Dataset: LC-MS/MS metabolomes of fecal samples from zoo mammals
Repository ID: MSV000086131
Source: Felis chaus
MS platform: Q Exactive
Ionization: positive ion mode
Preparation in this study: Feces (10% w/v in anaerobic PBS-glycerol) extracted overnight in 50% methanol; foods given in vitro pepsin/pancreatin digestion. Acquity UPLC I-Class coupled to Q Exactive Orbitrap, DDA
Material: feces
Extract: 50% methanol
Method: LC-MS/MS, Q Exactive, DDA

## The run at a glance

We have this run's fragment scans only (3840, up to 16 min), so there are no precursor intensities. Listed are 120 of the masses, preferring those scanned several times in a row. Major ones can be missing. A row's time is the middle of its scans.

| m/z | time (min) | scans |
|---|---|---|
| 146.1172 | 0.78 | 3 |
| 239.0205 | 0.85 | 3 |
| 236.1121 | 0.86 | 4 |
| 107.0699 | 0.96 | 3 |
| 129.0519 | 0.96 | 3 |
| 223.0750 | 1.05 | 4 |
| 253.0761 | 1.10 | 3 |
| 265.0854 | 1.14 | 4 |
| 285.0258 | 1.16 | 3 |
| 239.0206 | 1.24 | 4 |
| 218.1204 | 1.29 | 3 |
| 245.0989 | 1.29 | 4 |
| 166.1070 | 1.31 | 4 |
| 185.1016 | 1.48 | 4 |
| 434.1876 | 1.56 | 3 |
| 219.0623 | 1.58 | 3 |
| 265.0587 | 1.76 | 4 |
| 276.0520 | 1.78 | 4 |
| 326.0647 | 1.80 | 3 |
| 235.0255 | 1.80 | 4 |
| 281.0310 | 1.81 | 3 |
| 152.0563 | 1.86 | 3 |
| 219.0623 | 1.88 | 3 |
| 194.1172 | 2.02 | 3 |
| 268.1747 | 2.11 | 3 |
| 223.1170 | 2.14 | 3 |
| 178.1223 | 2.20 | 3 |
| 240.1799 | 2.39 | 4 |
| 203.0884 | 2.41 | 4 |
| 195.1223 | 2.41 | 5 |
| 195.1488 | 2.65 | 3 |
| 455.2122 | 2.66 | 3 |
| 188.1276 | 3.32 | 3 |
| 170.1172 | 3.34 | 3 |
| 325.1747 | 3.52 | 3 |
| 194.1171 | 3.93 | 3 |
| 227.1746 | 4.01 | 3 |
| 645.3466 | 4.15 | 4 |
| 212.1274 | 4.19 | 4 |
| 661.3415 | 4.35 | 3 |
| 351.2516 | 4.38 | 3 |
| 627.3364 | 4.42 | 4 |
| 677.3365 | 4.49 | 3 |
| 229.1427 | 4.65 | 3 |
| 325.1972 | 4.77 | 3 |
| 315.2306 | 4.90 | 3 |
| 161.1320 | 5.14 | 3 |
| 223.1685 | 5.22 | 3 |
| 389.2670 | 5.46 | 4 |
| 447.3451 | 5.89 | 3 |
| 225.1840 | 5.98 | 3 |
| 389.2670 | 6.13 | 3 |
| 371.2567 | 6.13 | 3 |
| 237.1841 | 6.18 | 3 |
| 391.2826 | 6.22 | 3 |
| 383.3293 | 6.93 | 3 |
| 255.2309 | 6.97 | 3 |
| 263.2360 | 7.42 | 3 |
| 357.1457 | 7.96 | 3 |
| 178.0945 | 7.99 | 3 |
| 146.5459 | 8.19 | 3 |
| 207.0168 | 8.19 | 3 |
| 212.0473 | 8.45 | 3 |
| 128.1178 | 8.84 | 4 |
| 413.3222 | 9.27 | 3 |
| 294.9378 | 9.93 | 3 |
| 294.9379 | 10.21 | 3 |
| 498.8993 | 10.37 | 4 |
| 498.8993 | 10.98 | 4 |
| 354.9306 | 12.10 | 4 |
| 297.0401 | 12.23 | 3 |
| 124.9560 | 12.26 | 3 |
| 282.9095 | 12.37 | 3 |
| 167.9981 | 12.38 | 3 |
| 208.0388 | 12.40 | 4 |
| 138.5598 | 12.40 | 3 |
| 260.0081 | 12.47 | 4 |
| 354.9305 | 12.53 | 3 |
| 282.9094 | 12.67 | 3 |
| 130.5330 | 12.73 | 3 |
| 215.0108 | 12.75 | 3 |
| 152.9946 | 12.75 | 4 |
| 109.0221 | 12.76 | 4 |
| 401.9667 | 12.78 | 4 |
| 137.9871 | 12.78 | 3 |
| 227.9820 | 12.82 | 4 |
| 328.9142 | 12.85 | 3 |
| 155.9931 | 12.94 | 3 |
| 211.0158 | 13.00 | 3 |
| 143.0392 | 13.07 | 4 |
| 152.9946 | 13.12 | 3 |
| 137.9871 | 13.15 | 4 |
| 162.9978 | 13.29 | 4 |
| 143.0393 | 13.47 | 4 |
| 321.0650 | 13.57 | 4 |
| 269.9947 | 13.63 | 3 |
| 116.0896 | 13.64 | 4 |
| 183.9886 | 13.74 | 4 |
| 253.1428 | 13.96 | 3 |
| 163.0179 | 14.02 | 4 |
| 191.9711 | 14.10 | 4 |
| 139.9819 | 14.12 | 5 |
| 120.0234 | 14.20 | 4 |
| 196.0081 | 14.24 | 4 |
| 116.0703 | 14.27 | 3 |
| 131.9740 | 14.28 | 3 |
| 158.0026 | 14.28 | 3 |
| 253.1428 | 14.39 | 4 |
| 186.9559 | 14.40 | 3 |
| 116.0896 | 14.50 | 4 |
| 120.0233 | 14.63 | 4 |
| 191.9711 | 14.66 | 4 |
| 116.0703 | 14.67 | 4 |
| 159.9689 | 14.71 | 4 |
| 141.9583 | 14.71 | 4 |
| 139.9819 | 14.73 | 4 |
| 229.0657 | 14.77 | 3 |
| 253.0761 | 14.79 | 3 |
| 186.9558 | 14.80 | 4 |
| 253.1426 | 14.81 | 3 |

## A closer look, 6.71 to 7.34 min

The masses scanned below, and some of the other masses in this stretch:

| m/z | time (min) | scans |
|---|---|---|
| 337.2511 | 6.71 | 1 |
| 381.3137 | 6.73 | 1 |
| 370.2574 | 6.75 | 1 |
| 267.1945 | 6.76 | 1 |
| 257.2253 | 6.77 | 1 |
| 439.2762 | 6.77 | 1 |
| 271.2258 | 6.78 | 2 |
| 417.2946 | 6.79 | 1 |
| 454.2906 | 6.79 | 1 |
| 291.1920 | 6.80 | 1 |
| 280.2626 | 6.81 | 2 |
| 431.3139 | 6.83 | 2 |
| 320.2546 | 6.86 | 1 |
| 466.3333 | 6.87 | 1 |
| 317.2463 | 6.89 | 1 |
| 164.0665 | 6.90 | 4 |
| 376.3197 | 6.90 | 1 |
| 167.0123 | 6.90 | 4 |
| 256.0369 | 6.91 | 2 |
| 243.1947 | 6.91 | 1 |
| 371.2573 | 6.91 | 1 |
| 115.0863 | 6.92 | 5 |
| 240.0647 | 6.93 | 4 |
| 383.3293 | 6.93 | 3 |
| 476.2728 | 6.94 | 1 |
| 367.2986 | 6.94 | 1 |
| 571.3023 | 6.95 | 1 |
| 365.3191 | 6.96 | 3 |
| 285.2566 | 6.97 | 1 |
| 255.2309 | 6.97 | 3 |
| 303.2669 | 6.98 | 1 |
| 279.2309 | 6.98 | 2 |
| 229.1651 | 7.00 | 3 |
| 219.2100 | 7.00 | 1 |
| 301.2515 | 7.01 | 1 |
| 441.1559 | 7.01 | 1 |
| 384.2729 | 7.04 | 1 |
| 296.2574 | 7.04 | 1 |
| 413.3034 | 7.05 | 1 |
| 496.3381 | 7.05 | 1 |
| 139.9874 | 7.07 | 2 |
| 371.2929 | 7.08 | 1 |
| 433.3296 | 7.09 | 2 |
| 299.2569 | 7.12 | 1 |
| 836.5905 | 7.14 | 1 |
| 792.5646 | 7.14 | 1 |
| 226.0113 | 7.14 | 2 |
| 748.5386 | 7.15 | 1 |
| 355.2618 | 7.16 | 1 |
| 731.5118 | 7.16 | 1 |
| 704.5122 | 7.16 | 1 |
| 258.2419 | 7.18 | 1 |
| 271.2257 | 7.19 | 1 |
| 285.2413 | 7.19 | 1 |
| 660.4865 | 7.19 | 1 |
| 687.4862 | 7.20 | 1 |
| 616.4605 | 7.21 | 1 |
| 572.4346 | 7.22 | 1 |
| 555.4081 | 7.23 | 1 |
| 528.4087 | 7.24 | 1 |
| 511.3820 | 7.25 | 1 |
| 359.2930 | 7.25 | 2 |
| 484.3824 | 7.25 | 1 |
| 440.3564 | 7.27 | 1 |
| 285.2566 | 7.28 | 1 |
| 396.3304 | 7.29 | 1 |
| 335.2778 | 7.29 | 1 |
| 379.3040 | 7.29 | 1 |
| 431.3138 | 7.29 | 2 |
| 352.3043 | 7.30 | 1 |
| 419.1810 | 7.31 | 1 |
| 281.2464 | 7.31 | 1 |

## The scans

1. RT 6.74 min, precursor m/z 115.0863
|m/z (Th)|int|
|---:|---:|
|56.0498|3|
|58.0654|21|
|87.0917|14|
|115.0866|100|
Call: Likely formula C5H10N2O ([M+H]+, ion C5H11N2O+). (p = 0.90).
Structure candidates for C5H10N2O [M+H]+, most likely first: 1,3-Dimethyl-2-imidazolidinone, CN1CCN(C)C1=O (0.34); 1-methylpiperazin-2-one, CN1CCNCC1=O (0.07); something else (0.59)
Peaks: m/z 115.0866 C5H11N2O+ precursor; m/z 87.0917 C4H11N2+ (loss of CO); m/z 58.0654 C3H8N+ (loss of C2H3NO); m/z 56.0498 C3H6N+ (loss of C2H5NO)

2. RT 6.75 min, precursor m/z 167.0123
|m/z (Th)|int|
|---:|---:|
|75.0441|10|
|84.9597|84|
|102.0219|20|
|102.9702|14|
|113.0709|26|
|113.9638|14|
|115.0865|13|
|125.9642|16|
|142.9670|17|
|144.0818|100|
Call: Probably not a sample metabolite as such: calcium adduct ion, CaC5H7N2O2+. (p = 0.60)

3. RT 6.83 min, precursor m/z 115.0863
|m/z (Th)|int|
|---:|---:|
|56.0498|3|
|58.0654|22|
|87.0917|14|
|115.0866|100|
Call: Likely formula C5H10N2O ([M+H]+, ion C5H11N2O+). (p = 0.90).
Structure candidates for C5H10N2O [M+H]+, most likely first: 1,3-Dimethyl-2-imidazolidinone, CN1CCN(C)C1=O (0.34); 1-methylpiperazin-2-one, CN1CCNCC1=O (0.07); something else (0.59)
Peaks: m/z 115.0866 C5H11N2O+ precursor; m/z 87.0917 C4H11N2+ (loss of CO); m/z 58.0654 C3H8N+ (loss of C2H3NO); m/z 56.0498 C3H6N+ (loss of C2H5NO)

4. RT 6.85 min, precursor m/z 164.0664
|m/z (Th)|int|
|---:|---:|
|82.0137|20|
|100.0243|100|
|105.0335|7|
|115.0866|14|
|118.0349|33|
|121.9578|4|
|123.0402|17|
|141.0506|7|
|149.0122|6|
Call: Probably not a sample metabolite as such: magnesium adduct ion, MgC6H10N3O+. (p = 0.56)

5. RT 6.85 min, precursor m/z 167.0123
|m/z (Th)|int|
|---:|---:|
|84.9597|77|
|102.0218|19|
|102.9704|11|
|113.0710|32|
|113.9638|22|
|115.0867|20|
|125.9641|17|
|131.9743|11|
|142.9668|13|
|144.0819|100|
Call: Reads as inorganic or metal-containing ion. A better scan would help confirm this. (p = 0.78)

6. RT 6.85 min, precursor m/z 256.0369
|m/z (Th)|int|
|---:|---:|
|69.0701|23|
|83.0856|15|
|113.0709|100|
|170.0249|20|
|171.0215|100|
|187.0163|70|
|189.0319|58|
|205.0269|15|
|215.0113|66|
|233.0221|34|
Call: Fragments with one fitting formula: 113.0709 C5H9N2O+, 69.0701 C5H9+.

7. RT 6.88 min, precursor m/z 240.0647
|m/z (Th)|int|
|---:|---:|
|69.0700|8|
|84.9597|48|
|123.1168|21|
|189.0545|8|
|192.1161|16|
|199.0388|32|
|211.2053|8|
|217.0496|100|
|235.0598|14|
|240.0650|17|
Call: Probably not a sample metabolite as such: calcium adduct ion, CaC8H14N3O3+. (p = 0.84)

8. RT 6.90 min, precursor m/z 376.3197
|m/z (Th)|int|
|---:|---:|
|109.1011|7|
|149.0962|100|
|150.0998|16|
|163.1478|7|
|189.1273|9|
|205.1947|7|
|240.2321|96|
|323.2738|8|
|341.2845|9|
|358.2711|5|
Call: The ion is C24H42NO2+. (p = 0.98).
Peaks: m/z 341.2845 C24H37O+ (loss of H2O + NH3); m/z 323.2738 C24H35+ (loss of 2 H2O + NH3); m/z 240.2321 C15H30NO+; m/z 205.1947 C15H25+; m/z 189.1273 C13H17O+; m/z 163.1478 C12H19+; m/z 149.0962 C10H13O+; m/z 109.1011 C8H13+

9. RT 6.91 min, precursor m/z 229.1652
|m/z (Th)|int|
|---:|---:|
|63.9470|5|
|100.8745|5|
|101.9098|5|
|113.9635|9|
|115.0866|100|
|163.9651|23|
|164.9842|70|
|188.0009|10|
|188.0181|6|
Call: The ion is C10H21N4O2+.

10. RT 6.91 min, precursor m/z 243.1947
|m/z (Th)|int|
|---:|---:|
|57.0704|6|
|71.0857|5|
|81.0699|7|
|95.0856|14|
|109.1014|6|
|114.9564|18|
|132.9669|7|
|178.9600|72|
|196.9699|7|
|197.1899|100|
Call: Likely formula C14H26O3 ([M+H]+, ion C14H27O3+). (p = 0.94). Likely class: Fatty Acyls.
Structure candidates for C14H26O3 [M+H]+, most likely first: 5-oxotetradecanoic acid, CCCCCCCCCC(=O)CCCC(=O)O (0.45); something else (0.55)
Peaks: m/z 197.1899 C13H25O+ (loss of CH2O2); m/z 109.1014 C8H13+; m/z 95.0856 C7H11+; m/z 81.0699 C6H9+; m/z 71.0857 C5H11+; m/z 57.0704 C4H9+

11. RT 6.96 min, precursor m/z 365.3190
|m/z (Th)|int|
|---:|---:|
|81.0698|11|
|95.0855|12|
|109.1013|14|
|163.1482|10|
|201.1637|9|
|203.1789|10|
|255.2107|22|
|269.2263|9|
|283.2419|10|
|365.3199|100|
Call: The ion is C27H41+. (p = 0.99). Likely class: Steroids and steroid derivatives.
Peaks: m/z 365.3199 C27H41+ precursor; m/z 283.2419 C21H31+ (loss of C6H10); m/z 269.2263 C20H29+ (loss of C7H12); m/z 255.2107 C19H27+; m/z 203.1789 C15H23+; m/z 201.1637 C15H21+; m/z 163.1482 C12H19+; m/z 109.1013 C8H13+; m/z 95.0855 C7H11+; m/z 81.0698 C6H9+

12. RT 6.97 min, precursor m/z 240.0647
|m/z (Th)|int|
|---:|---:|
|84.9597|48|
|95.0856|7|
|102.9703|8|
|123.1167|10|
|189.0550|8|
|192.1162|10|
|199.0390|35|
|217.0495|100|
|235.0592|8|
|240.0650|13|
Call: Probably not a sample metabolite as such: calcium adduct ion, CaC8H14N3O3+. (p = 0.84)

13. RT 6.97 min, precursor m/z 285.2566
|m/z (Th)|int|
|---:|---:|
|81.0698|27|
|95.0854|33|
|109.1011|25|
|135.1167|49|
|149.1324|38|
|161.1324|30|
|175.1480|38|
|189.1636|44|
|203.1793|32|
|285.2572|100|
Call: The ion is C21H33+. (p = 1.00). Likely class: Steroids and steroid derivatives.
Peaks: m/z 285.2572 C21H33+ precursor; m/z 203.1793 C15H23+ (loss of C6H10); m/z 189.1636 C14H21+ (loss of C7H12); m/z 175.1480 C13H19+; m/z 161.1324 C12H17+; m/z 149.1324 C11H17+; m/z 135.1167 C10H15+; m/z 109.1011 C8H13+; m/z 95.0854 C7H11+; m/z 81.0698 C6H9+

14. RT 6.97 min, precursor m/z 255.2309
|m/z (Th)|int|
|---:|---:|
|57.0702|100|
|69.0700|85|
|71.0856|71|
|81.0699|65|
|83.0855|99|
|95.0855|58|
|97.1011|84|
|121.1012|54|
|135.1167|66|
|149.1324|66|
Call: The ion is C16H31O2+. (p = 1.00). Likely class: Fatty Acyls.
Peaks: m/z 135.1167 C10H15+; m/z 121.1012 C9H13+; m/z 97.1011 C7H13+; m/z 95.0855 C7H11+; m/z 83.0855 C6H11+; m/z 81.0699 C6H9+; m/z 71.0856 C5H11+; m/z 69.0700 C5H9+; m/z 57.0702 C4H9+

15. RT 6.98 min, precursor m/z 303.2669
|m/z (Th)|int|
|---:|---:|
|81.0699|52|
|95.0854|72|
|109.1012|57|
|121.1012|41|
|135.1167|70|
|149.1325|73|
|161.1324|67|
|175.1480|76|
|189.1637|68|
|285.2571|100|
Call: The ion is C21H35O+. (p = 1.00).
Structure candidates, most likely first: pregnanediol, CC(O)C1CCC2C3CCC4CC(O)CCC4(C)C3CCC12C as [M+H-H2O]+ (0.11); 5alpha-Pregnan-20-one, CC(=O)C1CCC2C3CCC4CCCCC4(C)C3CCC12C as [M+H]+ (0.08); CC12CCCCC1=CCC1C2CCC2(C)C(CCO)CCC12 as [M+H]+ (0.06); 3beta-Hydroxypregn-5-ene, CCC1CCC2C3CC=C4CC(O)CCC4(C)C3CCC12C as [M+H]+ (0.04); something else (0.71)
Peaks: m/z 285.2571 C21H33+ (loss of H2O); m/z 189.1637 C14H21+; m/z 175.1480 C13H19+; m/z 161.1324 C12H17+; m/z 149.1325 C11H17+; m/z 135.1167 C10H15+; m/z 121.1012 C9H13+; m/z 109.1012 C8H13+; m/z 95.0854 C7H11+; m/z 81.0699 C6H9+

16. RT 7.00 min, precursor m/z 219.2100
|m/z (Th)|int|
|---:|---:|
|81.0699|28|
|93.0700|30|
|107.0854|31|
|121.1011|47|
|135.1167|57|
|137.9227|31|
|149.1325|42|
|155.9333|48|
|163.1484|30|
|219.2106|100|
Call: The ion is C16H27+. (p = 0.99).
Peaks: m/z 219.2106 C16H27+ precursor; m/z 163.1484 C12H19+ (loss of C4H8); m/z 149.1325 C11H17+ (loss of C5H10); m/z 135.1167 C10H15+ (loss of C6H12); m/z 121.1011 C9H13+ (loss of C7H14); m/z 107.0854 C8H11+; m/z 93.0700 C7H9+; m/z 81.0699 C6H9+

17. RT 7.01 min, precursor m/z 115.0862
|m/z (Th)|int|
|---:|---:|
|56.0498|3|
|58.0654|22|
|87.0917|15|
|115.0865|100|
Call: Likely formula C5H10N2O ([M+H]+, ion C5H11N2O+). (p = 0.90).
Structure candidates for C5H10N2O [M+H]+, most likely first: 1,3-Dimethyl-2-imidazolidinone, CN1CCN(C)C1=O (0.34); 1-methylpiperazin-2-one, CN1CCNCC1=O (0.07); something else (0.59)
Peaks: m/z 115.0865 C5H11N2O+ precursor; m/z 87.0917 C4H11N2+ (loss of CO); m/z 58.0654 C3H8N+ (loss of C2H3NO); m/z 56.0498 C3H6N+ (loss of C2H5NO)

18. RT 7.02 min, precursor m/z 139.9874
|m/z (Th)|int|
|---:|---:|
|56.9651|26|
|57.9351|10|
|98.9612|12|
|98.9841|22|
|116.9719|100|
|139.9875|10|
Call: Reads as inorganic or metal-containing ion. (p = 0.80)

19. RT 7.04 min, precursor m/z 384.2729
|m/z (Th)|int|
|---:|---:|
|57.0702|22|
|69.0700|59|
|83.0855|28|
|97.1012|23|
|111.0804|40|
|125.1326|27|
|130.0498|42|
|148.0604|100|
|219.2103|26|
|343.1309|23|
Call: The ion is C21H38NO5+. (p = 0.99). Likely class: Carboxylic acids and derivatives.
Peaks: m/z 219.2103 C16H27+; m/z 148.0604 C5H10NO4+; m/z 130.0498 C5H8NO3+; m/z 125.1326 C9H17+; m/z 111.0804 C7H11O+; m/z 97.1012 C7H13+; m/z 83.0855 C6H11+; m/z 69.0700 C5H9+; m/z 57.0702 C4H9+

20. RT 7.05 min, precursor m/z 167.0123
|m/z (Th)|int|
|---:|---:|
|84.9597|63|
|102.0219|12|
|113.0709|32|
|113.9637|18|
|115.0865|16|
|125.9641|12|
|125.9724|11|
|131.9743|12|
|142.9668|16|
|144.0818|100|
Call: Reads as inorganic or metal-containing ion. A better scan would help confirm this. (p = 0.78)

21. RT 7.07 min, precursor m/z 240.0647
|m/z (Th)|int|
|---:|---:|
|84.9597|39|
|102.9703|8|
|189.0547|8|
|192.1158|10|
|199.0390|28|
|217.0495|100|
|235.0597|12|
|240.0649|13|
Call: Probably not a sample metabolite as such: calcium adduct ion, CaC8H14N3O3+. (p = 0.84)

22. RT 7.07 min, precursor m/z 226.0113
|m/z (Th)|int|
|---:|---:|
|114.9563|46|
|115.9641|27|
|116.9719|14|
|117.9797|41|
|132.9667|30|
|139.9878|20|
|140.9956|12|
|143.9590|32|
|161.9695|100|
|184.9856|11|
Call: Reads as inorganic or metal-containing ion. (p = 0.80)

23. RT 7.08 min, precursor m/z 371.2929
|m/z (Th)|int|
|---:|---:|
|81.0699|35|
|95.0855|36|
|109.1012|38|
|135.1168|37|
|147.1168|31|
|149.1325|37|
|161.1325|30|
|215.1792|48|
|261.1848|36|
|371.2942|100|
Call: The ion is C25H39O2+. (p = 1.00). Likely class: Steroids and steroid derivatives.
Peaks: m/z 371.2942 C25H39O2+ precursor; m/z 261.1848 C17H25O2+; m/z 215.1792 C16H23+; m/z 161.1325 C12H17+; m/z 149.1325 C11H17+; m/z 147.1168 C11H15+; m/z 135.1168 C10H15+; m/z 109.1012 C8H13+; m/z 95.0855 C7H11+; m/z 81.0699 C6H9+

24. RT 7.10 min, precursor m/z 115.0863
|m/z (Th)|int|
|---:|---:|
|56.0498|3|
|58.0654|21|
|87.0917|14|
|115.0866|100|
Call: Likely formula C5H10N2O ([M+H]+, ion C5H11N2O+). (p = 0.90).
Structure candidates for C5H10N2O [M+H]+, most likely first: 1,3-Dimethyl-2-imidazolidinone, CN1CCN(C)C1=O (0.34); 1-methylpiperazin-2-one, CN1CCNCC1=O (0.07); something else (0.59)
Peaks: m/z 115.0866 C5H11N2O+ precursor; m/z 87.0917 C4H11N2+ (loss of CO); m/z 58.0654 C3H8N+ (loss of C2H3NO); m/z 56.0498 C3H6N+ (loss of C2H5NO)

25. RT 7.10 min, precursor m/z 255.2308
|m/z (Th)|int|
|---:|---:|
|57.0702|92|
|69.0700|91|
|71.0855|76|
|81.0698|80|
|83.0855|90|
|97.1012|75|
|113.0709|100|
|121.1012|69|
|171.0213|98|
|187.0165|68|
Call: The ion is C16H31O2+. (p = 0.99). Likely class: Fatty Acyls.
Peaks: m/z 121.1012 C9H13+; m/z 97.1012 C7H13+; m/z 83.0855 C6H11+; m/z 81.0698 C6H9+; m/z 71.0855 C5H11+; m/z 69.0700 C5H9+; m/z 57.0702 C4H9+

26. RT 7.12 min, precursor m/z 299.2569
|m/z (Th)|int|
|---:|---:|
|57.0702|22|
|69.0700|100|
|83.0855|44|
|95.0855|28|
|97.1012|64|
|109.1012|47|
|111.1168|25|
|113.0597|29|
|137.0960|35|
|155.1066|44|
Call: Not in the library, but it fragments like FA 16:1 offset by +44.0262 = +C2H4O. 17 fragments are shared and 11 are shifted. So [M+H]+ of C18H34O3. The formula is firmer than the structure.
Peaks: m/z 155.1066 C9H15O2+; m/z 137.0960 C9H13O+; m/z 113.0597 C6H9O2+; m/z 111.1168 C8H15+; m/z 109.1012 C8H13+; m/z 97.1012 C7H13+; m/z 95.0855 C7H11+; m/z 83.0855 C6H11+; m/z 69.0700 C5H9+; m/z 57.0702 C4H9+

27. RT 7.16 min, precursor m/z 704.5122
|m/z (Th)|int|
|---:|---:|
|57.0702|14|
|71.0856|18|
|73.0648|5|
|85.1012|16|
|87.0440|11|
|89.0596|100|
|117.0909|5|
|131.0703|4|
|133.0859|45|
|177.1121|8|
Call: Tentatively CCCCCCCCCCOCCOCCOCCOCCOCCOCCOCCOCCOCCOCCOCCOCCO or a related isomer (C34H70O13, [M+NH4]+). (p = 0.58). Likely class: Organooxygen compounds.
Peaks: m/z 177.1121 C8H17O4+; m/z 133.0859 C6H13O3+; m/z 117.0909 C6H13O2+; m/z 89.0596 C4H9O2+; m/z 87.0440 C4H7O2+; m/z 85.1012 C6H13+; m/z 73.0648 C4H9O+; m/z 71.0856 C5H11+; m/z 57.0702 C4H9+

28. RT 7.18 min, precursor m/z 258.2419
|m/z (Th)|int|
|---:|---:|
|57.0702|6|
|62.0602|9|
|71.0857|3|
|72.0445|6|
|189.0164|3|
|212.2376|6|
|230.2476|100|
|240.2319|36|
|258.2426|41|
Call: Likely formula C15H31NO2 ([M+H]+, ion C15H32NO2+). (p = 0.93). Likely class: Carboxylic acids and derivatives.
Structure candidates for C15H31NO2 [M+H]+, most likely first: CCCCCCCCCCCCN(C=O)CCO (in silico) (0.20); something else (0.80)
Peaks: m/z 258.2426 C15H32NO2+ precursor; m/z 240.2319 C15H30NO+ (loss of H2O); m/z 230.2476 C14H32NO+ (loss of CO); m/z 212.2376 C14H30N+ (loss of CH2O2); m/z 72.0445 C3H6NO+; m/z 62.0602 C2H8NO+; m/z 57.0702 C4H9+

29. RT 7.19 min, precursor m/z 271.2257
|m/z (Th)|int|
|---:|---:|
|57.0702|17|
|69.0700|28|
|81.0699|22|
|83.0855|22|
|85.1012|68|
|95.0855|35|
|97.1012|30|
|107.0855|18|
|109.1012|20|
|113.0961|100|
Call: Likely formula C16H30O3 ([M+H]+, ion C16H31O3+). (p = 0.88).
Peaks: m/z 113.0961 C7H13O+; m/z 109.1012 C8H13+; m/z 107.0855 C8H11+; m/z 97.1012 C7H13+; m/z 95.0855 C7H11+; m/z 85.1012 C6H13+; m/z 83.0855 C6H11+; m/z 81.0699 C6H9+; m/z 69.0700 C5H9+; m/z 57.0702 C4H9+

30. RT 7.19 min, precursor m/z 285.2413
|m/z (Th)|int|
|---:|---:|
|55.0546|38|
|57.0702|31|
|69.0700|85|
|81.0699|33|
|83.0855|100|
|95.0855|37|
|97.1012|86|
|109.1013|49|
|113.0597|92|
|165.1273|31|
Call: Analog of 16-hydroxypalmitic acid (O=C(O)CCCCCCCCCCCCCCCO); mass difference +12.0000, +C. (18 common, 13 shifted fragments) So [M+H]+ of C17H32O3. The scaffold is a hypothesis.
Peaks: m/z 113.0597 C6H9O2+; m/z 109.1013 C8H13+; m/z 97.1012 C7H13+; m/z 95.0855 C7H11+; m/z 83.0855 C6H11+; m/z 81.0699 C6H9+; m/z 69.0700 C5H9+; m/z 57.0702 C4H9+; m/z 55.0546 C4H7+

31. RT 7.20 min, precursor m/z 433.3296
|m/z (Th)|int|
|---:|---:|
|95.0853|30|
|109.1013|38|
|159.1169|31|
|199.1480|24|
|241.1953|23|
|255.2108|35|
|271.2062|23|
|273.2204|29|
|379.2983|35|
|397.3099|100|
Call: The ion is C27H45O4+. (p = 1.00). Likely class: Steroids and steroid derivatives.
Peaks: m/z 397.3099 C27H41O2+ (loss of 2 H2O); m/z 379.2983 C27H39O+ (loss of 3 H2O); m/z 273.2204 C19H29O+; m/z 271.2062 C19H27O+; m/z 255.2108 C19H27+; m/z 241.1953 C18H25+; m/z 199.1480 C15H19+; m/z 159.1169 C12H15+; m/z 109.1013 C8H13+; m/z 95.0853 C7H11+

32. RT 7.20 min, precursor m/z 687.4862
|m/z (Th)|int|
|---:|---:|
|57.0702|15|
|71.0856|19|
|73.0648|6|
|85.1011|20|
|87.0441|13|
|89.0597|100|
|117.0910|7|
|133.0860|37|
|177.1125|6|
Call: Comes out with scan 27, and the two masses fit one molecule, C34H70O13, as [M+NH4]+ there and [M+H]+ here. That would make the ion C34H71O13+.
Peaks: m/z 177.1125 C8H17O4+; m/z 133.0860 C6H13O3+; m/z 117.0910 C6H13O2+; m/z 89.0597 C4H9O2+; m/z 87.0441 C4H7O2+; m/z 85.1011 C6H13+; m/z 73.0648 C4H9O+; m/z 71.0856 C5H11+; m/z 57.0702 C4H9+

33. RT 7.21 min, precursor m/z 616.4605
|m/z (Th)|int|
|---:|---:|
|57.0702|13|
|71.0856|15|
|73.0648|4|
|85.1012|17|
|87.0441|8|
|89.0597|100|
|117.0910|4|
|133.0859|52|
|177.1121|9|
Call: Likely formula C30H62O11 ([M+NH4]+, ion C30H66NO11+). (p = 0.99).
Structure candidates for C30H62O11 [M+NH4]+, most likely first: CCCCCCCCCCOCCOCCOCCOCCOCCOCCOCCOCCOCCOCCO (0.46); something else (0.54)
Peaks: m/z 177.1121 C8H17O4+; m/z 133.0859 C6H13O3+; m/z 89.0597 C4H9O2+; m/z 87.0441 C4H7O2+; m/z 85.1012 C6H13+; m/z 71.0856 C5H11+; m/z 57.0702 C4H9+

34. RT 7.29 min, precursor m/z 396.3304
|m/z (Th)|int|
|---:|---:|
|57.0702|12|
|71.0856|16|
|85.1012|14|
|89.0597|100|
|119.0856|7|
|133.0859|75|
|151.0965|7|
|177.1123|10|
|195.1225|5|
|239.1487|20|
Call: Tentatively 2-[2-[2-[2-(2-decoxyethoxy)ethoxy]ethoxy]ethoxy]ethanol, CCCCCCCCCCOCCOCCOCCOCCOCCO or a related isomer (C20H42O6, [M+NH4]+). (p = 0.51). Likely class: Organooxygen compounds.
Peaks: m/z 239.1487 C10H23O6+; m/z 195.1225 C8H19O5+; m/z 177.1123 C8H17O4+; m/z 151.0965 C6H15O4+; m/z 133.0859 C6H13O3+; m/z 119.0856 C9H11+; m/z 89.0597 C4H9O2+; m/z 85.1012 C6H13+; m/z 71.0856 C5H11+; m/z 57.0702 C4H9+

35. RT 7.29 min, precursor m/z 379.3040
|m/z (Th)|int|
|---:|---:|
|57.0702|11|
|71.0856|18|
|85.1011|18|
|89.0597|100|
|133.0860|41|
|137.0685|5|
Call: Elutes with scan 34, and together they fit one molecule, C20H42O6, as [M+NH4]+ there and [M+H]+ here. That would make the ion C20H43O6+.
Peaks: m/z 133.0860 C6H13O3+; m/z 89.0597 C4H9O2+; m/z 85.1011 C6H13+; m/z 71.0856 C5H11+; m/z 57.0702 C4H9+

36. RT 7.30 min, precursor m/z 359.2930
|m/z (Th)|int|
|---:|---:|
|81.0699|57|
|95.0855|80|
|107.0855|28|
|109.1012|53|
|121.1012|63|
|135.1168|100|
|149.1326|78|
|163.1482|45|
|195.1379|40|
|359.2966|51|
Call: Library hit: Lithocholic acid; C24H40O3; [M+H-H2O]+; CC(CCC(=O)O)C1CCC2C3CCC4CC(O)CCC4(C)C3CCC12C. No standard was run, so an isomer is possible. Class: Steroids and steroid derivatives.
Peaks: m/z 359.2966 C24H39O2+ precursor; m/z 195.1379 C12H19O2+; m/z 163.1482 C12H19+; m/z 149.1326 C11H17+; m/z 135.1168 C10H15+; m/z 121.1012 C9H13+; m/z 109.1012 C8H13+; m/z 107.0855 C8H11+; m/z 95.0855 C7H11+; m/z 81.0699 C6H9+

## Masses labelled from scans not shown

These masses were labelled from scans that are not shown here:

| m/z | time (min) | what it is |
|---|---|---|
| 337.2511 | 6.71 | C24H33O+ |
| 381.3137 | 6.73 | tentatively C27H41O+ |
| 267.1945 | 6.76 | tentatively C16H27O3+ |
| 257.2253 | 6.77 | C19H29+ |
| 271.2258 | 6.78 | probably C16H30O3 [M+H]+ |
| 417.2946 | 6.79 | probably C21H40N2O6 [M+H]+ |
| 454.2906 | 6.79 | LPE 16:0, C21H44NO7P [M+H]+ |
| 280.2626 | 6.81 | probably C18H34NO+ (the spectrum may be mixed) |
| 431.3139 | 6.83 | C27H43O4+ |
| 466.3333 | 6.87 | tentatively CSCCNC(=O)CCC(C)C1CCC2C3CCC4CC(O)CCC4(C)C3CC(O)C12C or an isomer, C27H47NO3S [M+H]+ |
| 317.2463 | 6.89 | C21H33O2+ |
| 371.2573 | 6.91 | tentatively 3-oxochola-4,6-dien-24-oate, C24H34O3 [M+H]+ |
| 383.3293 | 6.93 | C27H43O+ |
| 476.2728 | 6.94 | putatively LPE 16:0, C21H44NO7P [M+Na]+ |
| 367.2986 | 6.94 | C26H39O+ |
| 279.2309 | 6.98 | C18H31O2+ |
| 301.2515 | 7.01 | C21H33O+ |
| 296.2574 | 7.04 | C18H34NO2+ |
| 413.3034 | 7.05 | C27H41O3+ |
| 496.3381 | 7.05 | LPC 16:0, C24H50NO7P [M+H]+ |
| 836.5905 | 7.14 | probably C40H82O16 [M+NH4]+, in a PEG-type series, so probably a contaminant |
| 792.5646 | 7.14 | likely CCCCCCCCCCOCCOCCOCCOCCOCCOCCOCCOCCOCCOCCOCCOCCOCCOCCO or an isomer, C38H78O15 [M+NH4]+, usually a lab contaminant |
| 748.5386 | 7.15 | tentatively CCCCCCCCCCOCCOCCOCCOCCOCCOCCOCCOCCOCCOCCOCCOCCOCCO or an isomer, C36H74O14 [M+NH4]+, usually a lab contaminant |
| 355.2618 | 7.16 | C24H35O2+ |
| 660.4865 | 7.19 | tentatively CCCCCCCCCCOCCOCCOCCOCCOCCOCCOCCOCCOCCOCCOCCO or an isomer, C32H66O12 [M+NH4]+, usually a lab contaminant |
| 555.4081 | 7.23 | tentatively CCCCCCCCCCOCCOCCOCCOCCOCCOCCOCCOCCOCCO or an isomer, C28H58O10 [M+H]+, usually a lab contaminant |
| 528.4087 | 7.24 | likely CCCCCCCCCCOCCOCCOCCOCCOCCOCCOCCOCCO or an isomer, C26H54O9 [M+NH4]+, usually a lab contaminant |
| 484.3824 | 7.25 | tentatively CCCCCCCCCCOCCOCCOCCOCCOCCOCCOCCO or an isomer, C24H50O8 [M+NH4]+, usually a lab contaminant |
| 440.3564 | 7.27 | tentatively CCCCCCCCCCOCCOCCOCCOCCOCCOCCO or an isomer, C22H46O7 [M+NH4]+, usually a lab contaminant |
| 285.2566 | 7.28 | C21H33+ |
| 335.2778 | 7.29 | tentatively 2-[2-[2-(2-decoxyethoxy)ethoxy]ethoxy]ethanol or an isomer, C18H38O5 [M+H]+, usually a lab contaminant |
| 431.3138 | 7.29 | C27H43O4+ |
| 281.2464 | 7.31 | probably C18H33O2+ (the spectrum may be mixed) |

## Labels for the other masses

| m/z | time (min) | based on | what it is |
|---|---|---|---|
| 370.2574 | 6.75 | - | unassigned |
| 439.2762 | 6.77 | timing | probably [M+Na]+ of the molecule that gives 417.2946 (C21H40N2O6) |
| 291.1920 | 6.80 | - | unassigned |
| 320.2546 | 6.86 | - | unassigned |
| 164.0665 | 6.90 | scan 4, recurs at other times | probably a magnesium adduct ion (perhaps background, or a peak's tail) |
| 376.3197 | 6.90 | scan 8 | C24H42NO2+ |
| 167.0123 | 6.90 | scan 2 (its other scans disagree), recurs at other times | probably a calcium adduct ion (perhaps background, or a peak's tail) |
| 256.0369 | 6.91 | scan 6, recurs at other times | unassigned (perhaps background, or a peak's tail) |
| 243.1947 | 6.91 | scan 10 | probably C14H26O3 [M+H]+ |
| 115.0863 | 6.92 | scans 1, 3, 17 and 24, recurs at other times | probably C5H10N2O [M+H]+ (perhaps background, or a peak's tail) |
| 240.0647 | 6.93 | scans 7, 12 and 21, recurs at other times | probably a calcium adduct ion (perhaps background, or a peak's tail) |
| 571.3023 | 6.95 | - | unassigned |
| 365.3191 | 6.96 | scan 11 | C27H41+ |
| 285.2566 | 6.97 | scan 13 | C21H33+ |
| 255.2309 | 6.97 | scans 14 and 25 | C16H31O2+ |
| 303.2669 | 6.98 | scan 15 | C21H35O+ |
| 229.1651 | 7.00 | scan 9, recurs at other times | probably C10H21N4O2+ (perhaps background, or a peak's tail) |
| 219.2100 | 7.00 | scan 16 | C16H27+ |
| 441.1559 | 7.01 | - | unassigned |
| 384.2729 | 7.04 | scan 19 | C21H38NO5+ |
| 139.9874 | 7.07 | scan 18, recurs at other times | probably an inorganic or metal-containing ion (perhaps background, or a peak's tail) |
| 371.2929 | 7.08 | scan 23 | C25H39O2+ |
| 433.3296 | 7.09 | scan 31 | C27H45O4+ |
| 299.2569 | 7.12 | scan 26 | probably C18H34O3 [M+H]+ |
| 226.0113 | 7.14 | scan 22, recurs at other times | probably an inorganic or metal-containing ion (perhaps background, or a peak's tail) |
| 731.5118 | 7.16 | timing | probably [M+H]+ of the molecule that gives 748.5386 (C36H74O14), usually a lab contaminant |
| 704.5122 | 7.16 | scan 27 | tentatively CCCCCCCCCCOCCOCCOCCOCCOCCOCCOCCOCCOCCOCCOCCOCCO or an isomer, C34H70O13 [M+NH4]+, usually a lab contaminant |
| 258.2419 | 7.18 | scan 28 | probably C15H31NO2 [M+H]+ |
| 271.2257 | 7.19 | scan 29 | probably C16H30O3 [M+H]+ |
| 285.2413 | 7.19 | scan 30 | probably C17H32O3 [M+H]+ |
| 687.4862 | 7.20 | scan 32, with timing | probably [M+H]+ of the molecule that gives 704.5122 (C34H70O13), usually a lab contaminant |
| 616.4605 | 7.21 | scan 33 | probably C30H62O11 [M+NH4]+, in a PEG-type series, so probably a contaminant |
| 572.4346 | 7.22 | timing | probably [M+NH4]+ of the molecule that gives 555.4081 (tentatively CCCCCCCCCCOCCOCCOCCOCCOCCOCCOCCOCCOCCO or an isomer), usually a lab contaminant |
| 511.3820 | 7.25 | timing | probably [M+H]+ of the molecule that gives 528.4087 (likely CCCCCCCCCCOCCOCCOCCOCCOCCOCCOCCOCCO or an isomer), usually a lab contaminant |
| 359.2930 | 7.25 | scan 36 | putatively Lithocholic acid, C24H40O3 [M+H-H2O]+ |
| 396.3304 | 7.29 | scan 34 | tentatively 2-[2-[2-[2-(2-decoxyethoxy)ethoxy]ethoxy]ethoxy]ethanol or an isomer, C20H42O6 [M+NH4]+, usually a lab contaminant |
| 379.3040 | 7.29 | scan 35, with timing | probably [M+H]+ of the molecule that gives 396.3304 (C20H42O6), usually a lab contaminant |
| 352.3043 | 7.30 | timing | probably [M+NH4]+ of the molecule that gives 335.2778 (C18H38O5), usually a lab contaminant |
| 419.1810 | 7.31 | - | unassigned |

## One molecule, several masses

- At 6.79 min, 2 masses probably come from one molecule, C21H40N2O6: 417.2946 [M+H]+ and 439.2762 [M+Na]+.
- At 7.15 min, 2 masses probably come from one molecule, tentatively CCCCCCCCCCOCCOCCOCCOCCOCCOCCOCCOCCOCCOCCOCCOCCOCCO or an isomer (C36H74O14), usually a lab contaminant: 748.5386 [M+NH4]+ and 731.5118 [M+H]+.
- At 7.16 min, 2 masses probably come from one molecule, tentatively CCCCCCCCCCOCCOCCOCCOCCOCCOCCOCCOCCOCCOCCOCCOCCO or an isomer (C34H70O13), usually a lab contaminant: 704.5122 [M+NH4]+ and 687.4862 [M+H]+.
- At 7.23 min, 2 masses probably come from one molecule, tentatively CCCCCCCCCCOCCOCCOCCOCCOCCOCCOCCOCCOCCO or an isomer (C28H58O10), usually a lab contaminant: 555.4081 [M+H]+ and 572.4346 [M+NH4]+.
- At 7.24 min, 2 masses probably come from one molecule, likely CCCCCCCCCCOCCOCCOCCOCCOCCOCCOCCOCCO or an isomer (C26H54O9), usually a lab contaminant: 528.4087 [M+NH4]+ and 511.3820 [M+H]+.
- At 7.29 min, 2 masses probably come from one molecule, tentatively 2-[2-[2-[2-(2-decoxyethoxy)ethoxy]ethoxy]ethoxy]ethanol or an isomer (C20H42O6), usually a lab contaminant: 396.3304 [M+NH4]+ and 379.3040 [M+H]+.
- At 7.29 min, 2 masses probably come from one molecule, tentatively 2-[2-[2-(2-decoxyethoxy)ethoxy]ethoxy]ethanol or an isomer (C18H38O5), usually a lab contaminant: 335.2778 [M+H]+ and 352.3043 [M+NH4]+.